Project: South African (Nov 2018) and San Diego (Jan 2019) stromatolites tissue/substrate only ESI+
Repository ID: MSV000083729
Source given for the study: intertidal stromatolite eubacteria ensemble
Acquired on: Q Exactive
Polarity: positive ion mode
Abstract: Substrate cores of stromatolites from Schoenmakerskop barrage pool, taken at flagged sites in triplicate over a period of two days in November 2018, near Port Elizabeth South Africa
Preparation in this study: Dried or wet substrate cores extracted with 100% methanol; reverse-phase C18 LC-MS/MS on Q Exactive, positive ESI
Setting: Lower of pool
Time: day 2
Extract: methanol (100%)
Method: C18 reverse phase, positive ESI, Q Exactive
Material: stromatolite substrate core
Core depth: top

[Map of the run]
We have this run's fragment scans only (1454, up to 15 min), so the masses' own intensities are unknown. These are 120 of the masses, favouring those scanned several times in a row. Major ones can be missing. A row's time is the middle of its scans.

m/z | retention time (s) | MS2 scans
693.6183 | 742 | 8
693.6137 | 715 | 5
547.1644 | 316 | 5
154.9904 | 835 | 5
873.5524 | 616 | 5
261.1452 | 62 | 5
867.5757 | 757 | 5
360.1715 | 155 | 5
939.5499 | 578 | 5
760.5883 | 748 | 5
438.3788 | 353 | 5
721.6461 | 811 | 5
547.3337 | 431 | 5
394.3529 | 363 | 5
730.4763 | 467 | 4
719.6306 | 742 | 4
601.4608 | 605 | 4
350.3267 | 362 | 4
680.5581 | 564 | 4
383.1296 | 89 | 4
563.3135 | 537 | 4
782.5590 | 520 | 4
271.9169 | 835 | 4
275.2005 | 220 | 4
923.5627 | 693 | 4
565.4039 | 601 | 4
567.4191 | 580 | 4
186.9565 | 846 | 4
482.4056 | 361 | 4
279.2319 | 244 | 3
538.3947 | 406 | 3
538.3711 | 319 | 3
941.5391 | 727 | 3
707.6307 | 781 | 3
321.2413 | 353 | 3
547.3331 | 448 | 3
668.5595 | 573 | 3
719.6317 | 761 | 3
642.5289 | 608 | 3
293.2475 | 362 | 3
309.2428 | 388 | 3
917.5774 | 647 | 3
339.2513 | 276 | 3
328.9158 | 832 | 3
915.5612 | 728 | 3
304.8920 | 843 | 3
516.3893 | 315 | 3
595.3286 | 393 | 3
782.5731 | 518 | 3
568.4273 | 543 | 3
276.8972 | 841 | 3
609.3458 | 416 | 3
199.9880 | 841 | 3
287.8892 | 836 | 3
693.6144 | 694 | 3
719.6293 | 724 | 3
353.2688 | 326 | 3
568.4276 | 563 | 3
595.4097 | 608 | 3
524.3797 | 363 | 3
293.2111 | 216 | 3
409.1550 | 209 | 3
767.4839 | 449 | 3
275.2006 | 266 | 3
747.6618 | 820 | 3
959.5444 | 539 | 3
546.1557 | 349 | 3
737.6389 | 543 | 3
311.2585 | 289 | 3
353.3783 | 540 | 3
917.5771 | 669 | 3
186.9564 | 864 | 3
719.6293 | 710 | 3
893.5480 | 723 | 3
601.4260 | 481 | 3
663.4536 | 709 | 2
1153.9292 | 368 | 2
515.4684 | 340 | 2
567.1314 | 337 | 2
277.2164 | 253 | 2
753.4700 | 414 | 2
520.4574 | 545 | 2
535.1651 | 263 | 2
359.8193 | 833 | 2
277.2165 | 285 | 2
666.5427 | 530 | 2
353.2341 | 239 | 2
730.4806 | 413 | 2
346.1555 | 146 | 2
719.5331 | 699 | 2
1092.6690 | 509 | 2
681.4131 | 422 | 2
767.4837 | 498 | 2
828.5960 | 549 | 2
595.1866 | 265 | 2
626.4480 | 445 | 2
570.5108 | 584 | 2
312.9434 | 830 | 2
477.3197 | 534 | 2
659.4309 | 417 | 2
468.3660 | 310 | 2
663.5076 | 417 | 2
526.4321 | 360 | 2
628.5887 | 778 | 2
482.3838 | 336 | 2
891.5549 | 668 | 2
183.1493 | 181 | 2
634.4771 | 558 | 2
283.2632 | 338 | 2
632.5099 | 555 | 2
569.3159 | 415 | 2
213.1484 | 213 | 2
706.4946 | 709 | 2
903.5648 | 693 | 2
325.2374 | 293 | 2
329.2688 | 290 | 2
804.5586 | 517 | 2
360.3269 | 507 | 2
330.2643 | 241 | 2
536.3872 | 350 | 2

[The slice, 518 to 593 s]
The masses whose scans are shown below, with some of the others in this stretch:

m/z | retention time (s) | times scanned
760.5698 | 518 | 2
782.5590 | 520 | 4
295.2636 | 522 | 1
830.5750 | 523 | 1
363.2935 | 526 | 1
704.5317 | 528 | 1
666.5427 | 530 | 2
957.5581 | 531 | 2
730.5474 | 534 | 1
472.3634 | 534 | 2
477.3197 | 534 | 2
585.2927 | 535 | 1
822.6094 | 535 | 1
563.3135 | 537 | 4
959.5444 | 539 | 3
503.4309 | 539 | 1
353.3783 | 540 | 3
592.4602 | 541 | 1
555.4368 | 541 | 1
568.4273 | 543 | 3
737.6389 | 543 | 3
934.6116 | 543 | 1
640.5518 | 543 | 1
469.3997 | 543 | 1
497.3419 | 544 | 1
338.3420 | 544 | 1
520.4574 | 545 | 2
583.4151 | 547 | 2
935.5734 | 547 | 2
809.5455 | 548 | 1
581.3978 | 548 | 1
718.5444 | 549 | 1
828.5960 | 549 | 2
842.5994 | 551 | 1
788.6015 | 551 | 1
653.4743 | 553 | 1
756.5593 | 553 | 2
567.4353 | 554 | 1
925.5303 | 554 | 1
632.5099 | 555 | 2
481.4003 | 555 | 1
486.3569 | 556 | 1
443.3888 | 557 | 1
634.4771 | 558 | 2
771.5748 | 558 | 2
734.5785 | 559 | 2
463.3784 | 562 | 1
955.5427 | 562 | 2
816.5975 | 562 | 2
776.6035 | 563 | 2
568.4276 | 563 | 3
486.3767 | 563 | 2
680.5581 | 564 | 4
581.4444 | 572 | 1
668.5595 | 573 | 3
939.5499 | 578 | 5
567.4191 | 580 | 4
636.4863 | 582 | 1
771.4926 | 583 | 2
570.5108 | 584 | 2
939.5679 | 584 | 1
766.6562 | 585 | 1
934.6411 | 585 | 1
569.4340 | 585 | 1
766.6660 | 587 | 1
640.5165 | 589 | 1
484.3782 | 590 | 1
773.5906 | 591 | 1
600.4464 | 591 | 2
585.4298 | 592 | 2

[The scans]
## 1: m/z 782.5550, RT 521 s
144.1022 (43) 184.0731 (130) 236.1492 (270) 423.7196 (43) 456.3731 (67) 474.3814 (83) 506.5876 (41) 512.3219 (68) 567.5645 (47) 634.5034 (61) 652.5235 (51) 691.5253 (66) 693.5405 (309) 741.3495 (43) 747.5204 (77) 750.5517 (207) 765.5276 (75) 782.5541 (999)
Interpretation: Losses from the precursor: NH3 to 765.5276. Fragments with one fitting formula: 144.1022 C7H14NO2+.

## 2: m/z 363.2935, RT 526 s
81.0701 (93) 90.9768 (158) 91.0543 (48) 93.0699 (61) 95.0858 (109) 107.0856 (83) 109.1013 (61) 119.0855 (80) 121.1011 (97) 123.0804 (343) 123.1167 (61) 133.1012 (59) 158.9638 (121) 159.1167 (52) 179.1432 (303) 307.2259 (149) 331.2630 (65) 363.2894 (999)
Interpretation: Fragments with one fitting formula: 159.1167 C12H15+, 133.1012 C10H13+, 123.1167 C9H15+, 123.0804 C8H11O+, 121.1011 C9H13+, 119.0855 C9H11+, 109.1013 C8H13+, 107.0856 C8H11+, 95.0858 C7H11+, 93.0699 C7H9+, 91.0543 C7H7+, 81.0701 C6H9+.

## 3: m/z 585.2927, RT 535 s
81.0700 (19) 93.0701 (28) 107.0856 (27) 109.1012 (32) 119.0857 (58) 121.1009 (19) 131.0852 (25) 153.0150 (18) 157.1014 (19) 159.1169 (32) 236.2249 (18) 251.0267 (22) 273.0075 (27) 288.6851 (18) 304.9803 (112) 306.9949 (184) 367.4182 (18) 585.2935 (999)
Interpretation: Fragments with one fitting formula: 159.1169 C12H15+, 157.1014 C12H13+, 131.0852 C10H11+, 121.1009 C9H13+, 119.0857 C9H11+, 109.1012 C8H13+, 107.0856 C8H11+, 93.0701 C7H9+, 81.0700 C6H9+.

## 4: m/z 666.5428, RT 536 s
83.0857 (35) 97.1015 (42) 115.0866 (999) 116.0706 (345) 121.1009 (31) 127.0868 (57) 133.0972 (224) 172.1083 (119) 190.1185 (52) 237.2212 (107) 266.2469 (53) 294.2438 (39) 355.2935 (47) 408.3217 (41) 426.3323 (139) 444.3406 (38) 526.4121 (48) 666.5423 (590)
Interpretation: Ion formula probably C38H72N3O6+.
Fragment ions: 97.1015 = C7H13+ | 115.0866 = C5H11N2O+ | 116.0706 = C5H10NO2+ | 127.0868 = C6H11N2O+ | 133.0972 = C5H13N2O2+ | 172.1083 = C7H14N3O2+ | 190.1185 = C7H16N3O3+ | 237.2212 = C16H29O+ | 266.2469 = C17H32NO+ | 408.3217 = C23H42N3O3+ | 426.3323 = C23H44N3O4+ | 526.4121 = C30H56NO6+ loss of C8H16N2 | 666.5423 = C38H72N3O6+ precursor

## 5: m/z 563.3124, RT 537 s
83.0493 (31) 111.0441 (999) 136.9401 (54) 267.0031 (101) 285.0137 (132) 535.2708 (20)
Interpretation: Fragments with one fitting formula: 111.0441 C6H7O2+. Formula candidates: C33H43N2O6+, score 0.45.

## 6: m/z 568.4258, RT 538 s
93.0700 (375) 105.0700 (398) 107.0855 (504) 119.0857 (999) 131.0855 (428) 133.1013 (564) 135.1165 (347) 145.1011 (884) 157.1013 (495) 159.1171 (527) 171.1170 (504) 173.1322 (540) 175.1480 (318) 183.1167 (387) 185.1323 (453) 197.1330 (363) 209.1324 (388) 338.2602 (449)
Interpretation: Fragments with one fitting formula: 173.1322 C13H17+, 171.1170 C13H15+, 159.1171 C12H15+, 157.1013 C12H13+, 145.1011 C11H13+, 135.1165 C10H15+, 133.1013 C10H13+, 131.0855 C10H11+, 119.0857 C9H11+, 107.0855 C8H11+, 105.0700 C8H9+, 93.0700 C7H9+. Formula candidates: C38H54N3O+, score 0.25.

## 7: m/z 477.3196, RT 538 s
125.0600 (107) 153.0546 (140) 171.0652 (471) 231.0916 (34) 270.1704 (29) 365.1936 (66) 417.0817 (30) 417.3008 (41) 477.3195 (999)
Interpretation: Likely formula C26H46O6 ([M+Na]+, ion C26H46NaO6+).
Fragment ions: 125.0600 = C7H9O2+ | 153.0546 = C8H9O3+ | 171.0652 = C8H11O4+ | 365.1936 = C18H30NaO6+ loss of C8H16 | 417.3008 = C26H41O4+ | 477.3195 = C26H46NaO6+ precursor
Structure candidates for C26H46O6 [M+Na]+, most likely first: 6% CCCCC(CC)COC(=O)C1CCC(OC(C)=O)CC1C(=O)OCC(CC)CCCC (in silico) | 4% CCCCC(CC)COC(=O)C1CC(OC(C)=O)CC(C(=O)OCC(CC)CCCC)C1 (in silico) | 90% something else

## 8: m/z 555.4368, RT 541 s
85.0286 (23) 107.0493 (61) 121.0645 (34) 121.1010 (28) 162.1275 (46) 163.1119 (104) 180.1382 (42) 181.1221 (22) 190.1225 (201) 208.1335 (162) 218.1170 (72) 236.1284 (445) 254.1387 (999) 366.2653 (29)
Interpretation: Ion formula probably C31H59N2O6+.
Fragment ions: 107.0493 = C7H7O+ | 162.1275 = C11H16N+ | 163.1119 = C11H15O+ | 180.1382 = C11H18NO+ | 190.1225 = C12H16NO+ | 208.1335 = C12H18NO2+ | 218.1170 = C13H16NO2+ | 236.1284 = C13H18NO3+ | 254.1387 = C13H20NO4+

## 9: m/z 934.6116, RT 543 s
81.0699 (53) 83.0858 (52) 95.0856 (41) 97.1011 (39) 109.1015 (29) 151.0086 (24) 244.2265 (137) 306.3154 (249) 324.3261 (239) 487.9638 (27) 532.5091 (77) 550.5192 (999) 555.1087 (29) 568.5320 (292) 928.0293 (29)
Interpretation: Fragments with one fitting formula: 83.0858 C6H11+, 81.0699 C6H9+.

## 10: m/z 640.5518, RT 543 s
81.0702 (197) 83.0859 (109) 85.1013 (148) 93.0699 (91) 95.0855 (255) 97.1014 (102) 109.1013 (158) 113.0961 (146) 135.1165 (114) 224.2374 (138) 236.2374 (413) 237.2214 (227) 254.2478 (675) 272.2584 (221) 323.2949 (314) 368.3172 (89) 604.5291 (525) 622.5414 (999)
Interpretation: Tentatively the lipid Cer 38:2;O5 (C38H73NO6, [M+H]+).
Fragment ions: 81.0702 = C6H9+ | 83.0859 = C6H11+ | 85.1013 = C6H13+ | 93.0699 = C7H9+ | 95.0855 = C7H11+ | 97.1014 = C7H13+ | 109.1013 = C8H13+ | 113.0961 = C7H13O+ | 135.1165 = C10H15+ | 224.2374 = C15H30N+ | 236.2374 = C16H30N+ | 237.2214 = C16H29O+ | 254.2478 = C16H32NO+ | 272.2584 = C16H34NO2+ | 323.2949 = C21H39O2+ | 368.3172 = C22H42NO3+ | 604.5291 = C38H70NO4+ loss of 2 H2O | 622.5414 = C38H72NO5+ loss of H2O

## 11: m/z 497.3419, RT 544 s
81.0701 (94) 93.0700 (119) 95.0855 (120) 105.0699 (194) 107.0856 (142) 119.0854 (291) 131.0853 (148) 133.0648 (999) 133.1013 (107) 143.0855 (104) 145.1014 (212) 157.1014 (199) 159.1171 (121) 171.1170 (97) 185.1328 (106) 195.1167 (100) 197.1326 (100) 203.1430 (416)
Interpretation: Tentatively CC(C=O)=CC=CC(C)=CC=CC(C)=CC=CC=C(C)C=CC=C(C)C=CC1=C(C)C(=O)CCC1(C)C or a related isomer (C35H44O2, [M+H]+). Class: Prenol lipids.
Fragment ions: 81.0701 = C6H9+ | 93.0700 = C7H9+ | 95.0855 = C7H11+ | 105.0699 = C8H9+ | 107.0856 = C8H11+ | 119.0854 = C9H11+ | 131.0853 = C10H11+ | 133.0648 = C9H9O+ | 133.1013 = C10H13+ | 143.0855 = C11H11+ | 145.1014 = C11H13+ | 157.1014 = C12H13+ | 159.1171 = C12H15+ | 171.1170 = C13H15+ | 185.1328 = C14H17+ | 195.1167 = C15H15+ | 197.1326 = C15H17+ | 203.1430 = C14H19O+
Structure candidates, most likely first: 26% CC(C=O)=CC=CC(C)=CC=CC(C)=CC=CC=C(C)C=CC=C(C)C=CC1=C(C)C(=O)CCC1(C)C as [M+H]+ | 5% CC(C=CC=C(C)C=CC(=O)C(C)(C)O)=CC=CC=C(C)C=CC=C(C)C=CC1=C(C)C(=O)CCC1(C)C as [M+H-H2O]+ | 5% CC(=O)C=CC=CC(C)=CC=CC(C)=CC=CC=C(C)C=CC=C(C)C=CC1=C(C)C(=O)CCC1(C)C as [M+H]+ (in silico) | 64% something else

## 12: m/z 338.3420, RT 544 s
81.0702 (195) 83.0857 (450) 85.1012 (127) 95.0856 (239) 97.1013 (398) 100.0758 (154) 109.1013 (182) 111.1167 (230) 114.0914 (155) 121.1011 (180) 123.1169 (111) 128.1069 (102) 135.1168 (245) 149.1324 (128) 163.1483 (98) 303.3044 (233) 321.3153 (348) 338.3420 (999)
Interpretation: Likely formula C22H43NO ([M+H]+, ion C22H44NO+). Class: Fatty Acyls.
Fragment ions: 81.0702 = C6H9+ | 83.0857 = C6H11+ | 85.1012 = C6H13+ | 95.0856 = C7H11+ | 97.1013 = C7H13+ | 100.0758 = C5H10NO+ | 109.1013 = C8H13+ | 111.1167 = C8H15+ | 114.0914 = C6H12NO+ | 121.1011 = C9H13+ | 123.1169 = C9H15+ | 128.1069 = C7H14NO+ | 135.1168 = C10H15+ | 149.1324 = C11H17+ | 163.1483 = C12H19+ | 303.3044 = C22H39+ loss of H2O + NH3 | 321.3153 = C22H41O+ loss of NH3 | 338.3420 = C22H44NO+ precursor

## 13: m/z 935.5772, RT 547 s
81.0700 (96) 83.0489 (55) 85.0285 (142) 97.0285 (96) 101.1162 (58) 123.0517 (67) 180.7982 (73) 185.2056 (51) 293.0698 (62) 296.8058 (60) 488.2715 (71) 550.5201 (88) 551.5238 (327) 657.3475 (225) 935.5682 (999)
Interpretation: Fragments with one fitting formula: 97.0285 C5H5O2+, 85.0285 C4H5O2+, 83.0489 C5H7O+, 81.0700 C6H9+.

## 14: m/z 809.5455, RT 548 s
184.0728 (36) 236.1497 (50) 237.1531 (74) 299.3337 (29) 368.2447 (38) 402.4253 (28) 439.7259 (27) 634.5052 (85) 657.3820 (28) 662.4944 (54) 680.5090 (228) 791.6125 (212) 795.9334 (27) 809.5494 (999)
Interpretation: Ion formula probably C44H83KO8P+. This ion alone may not settle the call.

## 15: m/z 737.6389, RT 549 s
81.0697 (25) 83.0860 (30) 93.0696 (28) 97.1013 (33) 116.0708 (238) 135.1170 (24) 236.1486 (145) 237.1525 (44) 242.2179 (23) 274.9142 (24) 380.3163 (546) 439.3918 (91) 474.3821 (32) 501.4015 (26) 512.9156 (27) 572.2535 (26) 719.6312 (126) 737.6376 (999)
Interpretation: Fragments with one fitting formula: 116.0708 C5H10NO2+, 97.1013 C7H13+, 93.0696 C7H9+, 83.0860 C6H11+. Formula candidates: C44H85N2O6+, score 0.27.

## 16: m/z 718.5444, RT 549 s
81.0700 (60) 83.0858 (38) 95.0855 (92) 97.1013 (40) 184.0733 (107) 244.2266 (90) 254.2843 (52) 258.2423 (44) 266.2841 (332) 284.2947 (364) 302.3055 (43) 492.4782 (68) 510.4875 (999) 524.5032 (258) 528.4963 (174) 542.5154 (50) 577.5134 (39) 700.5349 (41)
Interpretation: Likely formula C39H75NO10 ([M+H]+, ion C39H76NO10+). Class: Sphingolipids.
Fragment ions: 81.0700 = C6H9+ | 95.0855 = C7H11+ | 244.2266 = C14H30NO2+ | 254.2843 = C17H36N+ | 258.2423 = C15H32NO2+ | 266.2841 = C18H36N+ | 284.2947 = C18H38NO+ | 302.3055 = C18H40NO2+ | 492.4782 = C32H62NO2+ | 510.4875 = C32H64NO3+ | 524.5032 = C33H66NO3+ loss of C6H10O7 | 542.5154 = C33H68NO4+ loss of C6H8O6 | 700.5349 = C39H74NO9+ loss of H2O
Structure candidates for C39H75NO10 [M+H]+, most likely first: 16% CCCCCCCCCCCCCCCC(O)C(COC1OC(C(=O)OC)C(O)C(O)C1O)NC(=O)C(O)CCCCCCCCCCCC | 84% something else

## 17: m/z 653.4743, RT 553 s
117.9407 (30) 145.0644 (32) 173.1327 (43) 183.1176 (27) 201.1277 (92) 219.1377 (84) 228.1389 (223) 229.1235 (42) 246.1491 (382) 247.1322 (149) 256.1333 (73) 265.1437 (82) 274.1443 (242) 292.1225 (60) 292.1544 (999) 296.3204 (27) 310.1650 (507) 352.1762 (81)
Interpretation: Ion formula probably C36H65N2O8+.
Fragment ions: 173.1327 = C13H17+ | 201.1277 = C14H17O+ | 219.1377 = C14H19O2+ | 228.1389 = C15H18NO+ | 246.1491 = C15H20NO2+ | 247.1322 = C15H19O3+ | 256.1333 = C16H18NO2+ | 265.1437 = C15H21O4+ | 274.1443 = C16H20NO3+ | 292.1544 = C16H22NO4+ | 310.1650 = C16H24NO5+ | 352.1762 = C18H26NO6+

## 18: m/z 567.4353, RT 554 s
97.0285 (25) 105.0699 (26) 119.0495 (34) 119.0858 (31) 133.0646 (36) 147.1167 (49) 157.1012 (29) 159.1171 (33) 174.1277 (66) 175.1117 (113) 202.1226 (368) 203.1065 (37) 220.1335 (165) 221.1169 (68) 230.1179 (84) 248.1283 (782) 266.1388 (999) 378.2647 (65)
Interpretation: Ion formula probably C32H59N2O6+.
Fragment ions: 147.1167 = C11H15+ | 174.1277 = C12H16N+ | 175.1117 = C12H15O+ | 202.1226 = C13H16NO+ | 220.1335 = C13H18NO2+ | 221.1169 = C13H17O3+ | 230.1179 = C14H16NO2+ | 248.1283 = C14H18NO3+ | 266.1388 = C14H20NO4+ | 378.2647 = C22H36NO4+ loss of C10H23NO2

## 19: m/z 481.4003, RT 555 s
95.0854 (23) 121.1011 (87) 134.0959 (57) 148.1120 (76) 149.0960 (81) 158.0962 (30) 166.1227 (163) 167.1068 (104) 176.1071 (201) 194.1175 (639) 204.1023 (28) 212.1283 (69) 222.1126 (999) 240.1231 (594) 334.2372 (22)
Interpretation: Likely formula C28H49NO4 ([M+NH4]+, ion C28H53N2O4+).
Fragment ions: 121.1011 = C9H13+ | 134.0959 = C9H12N+ | 148.1120 = C10H14N+ | 149.0960 = C10H13O+ | 166.1227 = C10H16NO+ | 167.1068 = C10H15O2+ | 176.1071 = C11H14NO+ | 194.1175 = C11H16NO2+ | 212.1283 = C11H18NO3+ | 222.1126 = C12H16NO3+ | 240.1231 = C12H18NO4+

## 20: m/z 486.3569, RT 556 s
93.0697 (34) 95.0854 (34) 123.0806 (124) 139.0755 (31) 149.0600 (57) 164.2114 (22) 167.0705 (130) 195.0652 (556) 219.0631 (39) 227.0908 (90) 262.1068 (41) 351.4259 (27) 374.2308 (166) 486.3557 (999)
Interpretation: Comes out with scan 19, and the two masses fit one molecule, C28H49NO4, as [M+NH4]+ there and [M+Na]+ here. That would make the ion C28H49NNaO4+.
Fragment ions: 93.0697 = C7H9+ | 95.0854 = C7H11+ | 123.0806 = C8H11O+ | 139.0755 = C8H11O2+ | 149.0600 = C9H9O2+ | 167.0705 = C9H11O3+ | 195.0652 = C10H11O4+ | 219.0631 = C10H12NaO4+ | 374.2308 = C20H33NNaO4+ loss of C8H16 | 486.3557 = C28H49NNaO4+ precursor

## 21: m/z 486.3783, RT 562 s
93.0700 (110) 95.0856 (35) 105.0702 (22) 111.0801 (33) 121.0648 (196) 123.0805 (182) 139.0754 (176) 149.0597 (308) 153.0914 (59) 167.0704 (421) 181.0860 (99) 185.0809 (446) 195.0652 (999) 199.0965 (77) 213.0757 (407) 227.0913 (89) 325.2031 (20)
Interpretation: Likely formula C27H48O6 ([M+NH4]+, ion C27H52NO6+). A better scan would help confirm this.
Fragment ions: 93.0700 = C7H9+ | 121.0648 = C8H9O+ | 123.0805 = C8H11O+ | 139.0754 = C8H11O2+ | 149.0597 = C9H9O2+ | 153.0914 = C9H13O2+ | 167.0704 = C9H11O3+ | 181.0860 = C10H13O3+ | 185.0809 = C9H13O4+ | 195.0652 = C10H11O4+ | 199.0965 = C10H15O4+ | 213.0757 = C10H13O5+ | 227.0913 = C11H15O5+

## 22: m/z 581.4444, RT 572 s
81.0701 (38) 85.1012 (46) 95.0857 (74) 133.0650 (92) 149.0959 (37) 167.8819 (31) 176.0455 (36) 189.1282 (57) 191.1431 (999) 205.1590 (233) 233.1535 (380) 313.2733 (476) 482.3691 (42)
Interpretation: Fragments with one fitting formula: 95.0857 C7H11+. Formula candidates: C33H62N2O4P+, score 0.17.

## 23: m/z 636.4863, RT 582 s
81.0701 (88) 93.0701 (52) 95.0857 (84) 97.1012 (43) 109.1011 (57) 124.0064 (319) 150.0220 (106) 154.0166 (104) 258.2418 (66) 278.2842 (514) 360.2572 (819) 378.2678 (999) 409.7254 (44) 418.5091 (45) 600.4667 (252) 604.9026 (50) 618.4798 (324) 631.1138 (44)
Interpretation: Likely formula C34H69NO7S ([M+H]+, ion C34H70NO7S+).
Fragment ions: 81.0701 = C6H9+ | 93.0701 = C7H9+ | 95.0857 = C7H11+ | 97.1012 = C7H13+ | 109.1011 = C8H13+ | 124.0064 = C2H6NO3S+ | 150.0220 = C4H8NO3S+ | 154.0166 = C3H8NO4S+ | 258.2418 = C15H32NO2+ | 278.2842 = C19H36N+ | 360.2572 = C19H38NO3S+ | 378.2678 = C19H40NO4S+ | 600.4667 = C34H66NO5S+ loss of 2 H2O

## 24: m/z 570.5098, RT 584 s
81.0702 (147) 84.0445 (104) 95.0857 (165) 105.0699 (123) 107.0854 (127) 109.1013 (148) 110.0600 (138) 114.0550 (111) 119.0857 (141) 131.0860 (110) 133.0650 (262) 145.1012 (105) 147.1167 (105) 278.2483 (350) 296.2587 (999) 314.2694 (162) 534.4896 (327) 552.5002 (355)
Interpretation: Tentatively the lipid Cer 34:1;O4 (C34H67NO5, [M+H]+).
Fragment ions: 81.0702 = C6H9+ | 84.0445 = C4H6NO+ | 95.0857 = C7H11+ | 105.0699 = C8H9+ | 107.0854 = C8H11+ | 109.1013 = C8H13+ | 110.0600 = C6H8NO+ | 114.0550 = C5H8NO2+ | 119.0857 = C9H11+ | 131.0860 = C10H11+ | 133.0650 = C9H9O+ | 145.1012 = C11H13+ | 147.1167 = C11H15+ | 278.2483 = C18H32NO+ | 296.2587 = C18H34NO2+ | 314.2694 = C18H36NO3+ | 534.4896 = C34H64NO3+ loss of 2 H2O | 552.5002 = C34H66NO4+ loss of H2O

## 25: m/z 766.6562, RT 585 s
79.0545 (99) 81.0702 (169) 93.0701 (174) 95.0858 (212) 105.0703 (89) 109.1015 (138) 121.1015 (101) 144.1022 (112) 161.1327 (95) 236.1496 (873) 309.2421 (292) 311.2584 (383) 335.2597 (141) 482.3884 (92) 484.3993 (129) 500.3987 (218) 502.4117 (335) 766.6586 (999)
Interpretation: Lipid: DGTS 36:1 (C46H87NO7, [M+H]+).
Fragment ions: 79.0545 = C6H7+ | 81.0702 = C6H9+ | 93.0701 = C7H9+ | 95.0858 = C7H11+ | 105.0703 = C8H9+ | 109.1015 = C8H13+ | 121.1015 = C9H13+ | 144.1022 = C7H14NO2+ | 161.1327 = C12H17+ | 236.1496 = C10H22NO5+ | 309.2421 = C19H33O3+ | 311.2584 = C19H35O3+ | 335.2597 = C21H35O3+ | 484.3993 = C28H54NO5+ | 502.4117 = C28H56NO6+ | 766.6586 = C46H88NO7+ precursor

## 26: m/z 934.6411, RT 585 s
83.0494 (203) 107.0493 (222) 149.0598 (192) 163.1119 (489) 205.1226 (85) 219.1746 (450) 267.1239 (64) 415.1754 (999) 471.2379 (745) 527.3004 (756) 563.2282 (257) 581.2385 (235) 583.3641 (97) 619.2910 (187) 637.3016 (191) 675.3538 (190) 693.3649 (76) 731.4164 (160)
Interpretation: Likely CC(C)(C)c1cc(CCC(=O)OCC(CO)(COC(=O)CCc2cc(C(C)(C)C)c(O)c(C(C)(C)C)c2)COC(=O)CCc2cc(C(C)(C)C)c(O)c(C(C)(C)C)c2)cc(C(C)(C)C)c1O (C56H84O10, [M+NH4]+).
Fragment ions: 83.0494 = C5H7O+ | 107.0493 = C7H7O+ hydroxybenzyl | 149.0598 = C9H9O2+ | 163.1119 = C11H15O+ | 205.1226 = C13H17O2+ | 219.1746 = C15H23O+ | 267.1239 = C14H19O5+ | 415.1754 = C23H27O7+ | 471.2379 = C27H35O7+ | 527.3004 = C31H43O7+ | 581.2385 = C32H37O10+ | 583.3641 = C35H51O7+ | 637.3016 = C36H45O10+ | 693.3649 = C40H53O10+
Structure candidates for C56H84O10 [M+NH4]+, most likely first: 75% CC(C)(C)c1cc(CCC(=O)OCC(CO)(COC(=O)CCc2cc(C(C)(C)C)c(O)c(C(C)(C)C)c2)COC(=O)CCc2cc(C(C)(C)C)c(O)c(C(C)(C)C)c2)cc(C(C)(C)C)c1O | 25% something else

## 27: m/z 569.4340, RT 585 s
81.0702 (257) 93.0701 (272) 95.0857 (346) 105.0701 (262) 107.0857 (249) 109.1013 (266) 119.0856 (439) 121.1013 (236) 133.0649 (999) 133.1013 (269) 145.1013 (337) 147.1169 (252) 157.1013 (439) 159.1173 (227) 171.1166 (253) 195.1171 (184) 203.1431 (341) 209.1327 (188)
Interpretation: Ion formula probably C40H57O2+.
Fragment ions: 81.0702 = C6H9+ | 93.0701 = C7H9+ | 95.0857 = C7H11+ | 105.0701 = C8H9+ | 107.0857 = C8H11+ | 109.1013 = C8H13+ | 119.0856 = C9H11+ | 121.1013 = C9H13+ | 133.0649 = C9H9O+ | 133.1013 = C10H13+ | 145.1013 = C11H13+ | 147.1169 = C11H15+ | 157.1013 = C12H13+ | 159.1173 = C12H15+ | 171.1166 = C13H15+ | 195.1171 = C15H15+ | 203.1431 = C14H19O+ | 209.1327 = C16H17+

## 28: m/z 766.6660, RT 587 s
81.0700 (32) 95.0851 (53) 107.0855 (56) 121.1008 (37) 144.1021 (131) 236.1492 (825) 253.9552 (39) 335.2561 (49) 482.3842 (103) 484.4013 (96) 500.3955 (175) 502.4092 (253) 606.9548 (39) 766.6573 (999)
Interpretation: Fragments with one fitting formula: 144.1021 C7H14NO2+, 107.0855 C8H11+, 95.0851 C7H11+.

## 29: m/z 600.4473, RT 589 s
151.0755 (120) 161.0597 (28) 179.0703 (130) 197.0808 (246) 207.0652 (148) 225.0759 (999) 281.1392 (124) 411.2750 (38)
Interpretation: Likely formula C33H58O8 ([M+NH4]+, ion C33H62NO8+). Class: Carboxylic acids and derivatives.
Fragment ions: 151.0755 = C9H11O2+ | 179.0703 = C10H11O3+ | 197.0808 = C10H13O4+ | 207.0652 = C11H11O4+ | 225.0759 = C11H13O5+ | 281.1392 = C15H21O5+

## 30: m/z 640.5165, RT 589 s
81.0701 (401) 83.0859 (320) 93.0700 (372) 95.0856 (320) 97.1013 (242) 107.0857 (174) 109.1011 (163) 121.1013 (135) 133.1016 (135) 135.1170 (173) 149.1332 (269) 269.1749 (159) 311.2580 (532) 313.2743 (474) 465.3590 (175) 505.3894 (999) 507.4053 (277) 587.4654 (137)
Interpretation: Ion formula probably C37H70NO7+.
Fragment ions: 81.0701 = C6H9+ | 83.0859 = C6H11+ | 93.0700 = C7H9+ | 95.0856 = C7H11+ | 97.1013 = C7H13+ | 107.0857 = C8H11+ | 109.1011 = C8H13+ | 121.1013 = C9H13+ | 133.1016 = C10H13+ | 135.1170 = C10H15+ | 149.1332 = C11H17+ | 269.1749 = C15H25O4+ | 311.2580 = C19H35O3+ | 313.2743 = C19H37O3+ | 465.3590 = C28H49O5+ loss of C9H21NO2 | 507.4053 = C31H55O5+ loss of C6H15NO2 | 587.4654 = C37H63O5+ loss of 2 H2O + NH3

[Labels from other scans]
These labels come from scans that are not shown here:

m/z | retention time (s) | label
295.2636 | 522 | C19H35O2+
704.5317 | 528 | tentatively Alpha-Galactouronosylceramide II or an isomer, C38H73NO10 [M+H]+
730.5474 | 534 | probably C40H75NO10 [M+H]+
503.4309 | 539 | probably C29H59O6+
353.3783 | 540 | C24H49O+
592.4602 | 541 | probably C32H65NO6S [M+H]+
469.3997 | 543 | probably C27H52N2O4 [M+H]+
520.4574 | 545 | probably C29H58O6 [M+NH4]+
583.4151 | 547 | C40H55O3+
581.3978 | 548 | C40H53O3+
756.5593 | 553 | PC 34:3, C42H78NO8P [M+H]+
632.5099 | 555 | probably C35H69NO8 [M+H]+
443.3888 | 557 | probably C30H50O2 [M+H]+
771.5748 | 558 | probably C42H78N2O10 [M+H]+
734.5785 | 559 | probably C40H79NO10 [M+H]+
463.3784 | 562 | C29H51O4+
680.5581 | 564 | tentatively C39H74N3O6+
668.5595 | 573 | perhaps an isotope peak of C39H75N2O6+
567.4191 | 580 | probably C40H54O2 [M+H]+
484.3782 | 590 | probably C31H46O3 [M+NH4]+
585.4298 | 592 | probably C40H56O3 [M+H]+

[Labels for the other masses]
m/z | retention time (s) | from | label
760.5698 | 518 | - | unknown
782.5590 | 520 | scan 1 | unknown
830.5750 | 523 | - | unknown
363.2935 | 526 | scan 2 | unknown
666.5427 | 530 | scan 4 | tentatively C38H72N3O6+
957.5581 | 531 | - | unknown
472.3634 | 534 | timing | probably [M+NH4]+ of the molecule that gives 477.3197 (C26H46O6)
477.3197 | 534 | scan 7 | probably C26H46O6 [M+Na]+
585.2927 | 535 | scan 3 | unknown
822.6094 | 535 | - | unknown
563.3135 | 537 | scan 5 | unknown
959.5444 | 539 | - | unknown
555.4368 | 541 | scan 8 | tentatively C31H59N2O6+
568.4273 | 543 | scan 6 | unknown
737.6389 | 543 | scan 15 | unknown
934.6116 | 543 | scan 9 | unknown
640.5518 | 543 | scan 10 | tentatively Cer 38:2;O5, C38H73NO6 [M+H]+
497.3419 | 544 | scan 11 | tentatively CC(C=O)=CC=CC(C)=CC=CC(C)=CC=CC=C(C)C=CC=C(C)C=CC1=C(C)C(=O)CCC1(C)C or an isomer, C35H44O2 [M+H]+
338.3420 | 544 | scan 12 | probably C22H43NO [M+H]+
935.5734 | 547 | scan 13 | unknown
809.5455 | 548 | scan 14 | tentatively C44H83KO8P+
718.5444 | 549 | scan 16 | probably C39H75NO10 [M+H]+
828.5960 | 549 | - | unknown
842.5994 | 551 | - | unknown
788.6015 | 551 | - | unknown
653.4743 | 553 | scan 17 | tentatively C36H65N2O8+
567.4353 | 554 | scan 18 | tentatively C32H59N2O6+
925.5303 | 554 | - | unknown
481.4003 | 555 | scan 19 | probably C28H49NO4 [M+NH4]+
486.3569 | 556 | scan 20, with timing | probably [M+Na]+ of the molecule that gives 481.4003 (C28H49NO4)
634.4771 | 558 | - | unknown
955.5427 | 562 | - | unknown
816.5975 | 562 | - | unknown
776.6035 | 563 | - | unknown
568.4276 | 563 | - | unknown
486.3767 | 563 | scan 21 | probably C27H48O6 [M+NH4]+
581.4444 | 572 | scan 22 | unknown
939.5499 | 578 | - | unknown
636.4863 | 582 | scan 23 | probably C34H69NO7S [M+H]+
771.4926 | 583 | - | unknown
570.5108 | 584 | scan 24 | tentatively Cer 34:1;O4, C34H67NO5 [M+H]+
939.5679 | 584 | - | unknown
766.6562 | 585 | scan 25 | DGTS 36:1, C46H87NO7 [M+H]+
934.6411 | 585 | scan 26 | likely CC(C)(C)c1cc(CCC(=O)OCC(CO)(COC(=O)CCc2cc(C(C)(C)C)c(O)c(C(C)(C)C)c2)COC(=O)CCc2cc(C(C)(C)C)c(O)c(C(C)(C)C)c2)cc(C(C)(C)C)c1O, C56H84O10 [M+NH4]+, usually a lab contaminant
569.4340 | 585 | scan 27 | tentatively C40H57O2+
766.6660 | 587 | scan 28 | unknown
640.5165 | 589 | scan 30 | tentatively C37H70NO7+
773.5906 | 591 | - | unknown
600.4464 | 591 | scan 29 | probably C33H58O8 [M+NH4]+

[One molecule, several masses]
- At 534 s, 2 masses probably come from one molecule, C26H46O6: 477.3197 [M+Na]+ and 472.3634 [M+NH4]+.
- At 555 s, 2 masses probably come from one molecule, C28H49NO4: 481.4003 [M+NH4]+ and 486.3569 [M+Na]+.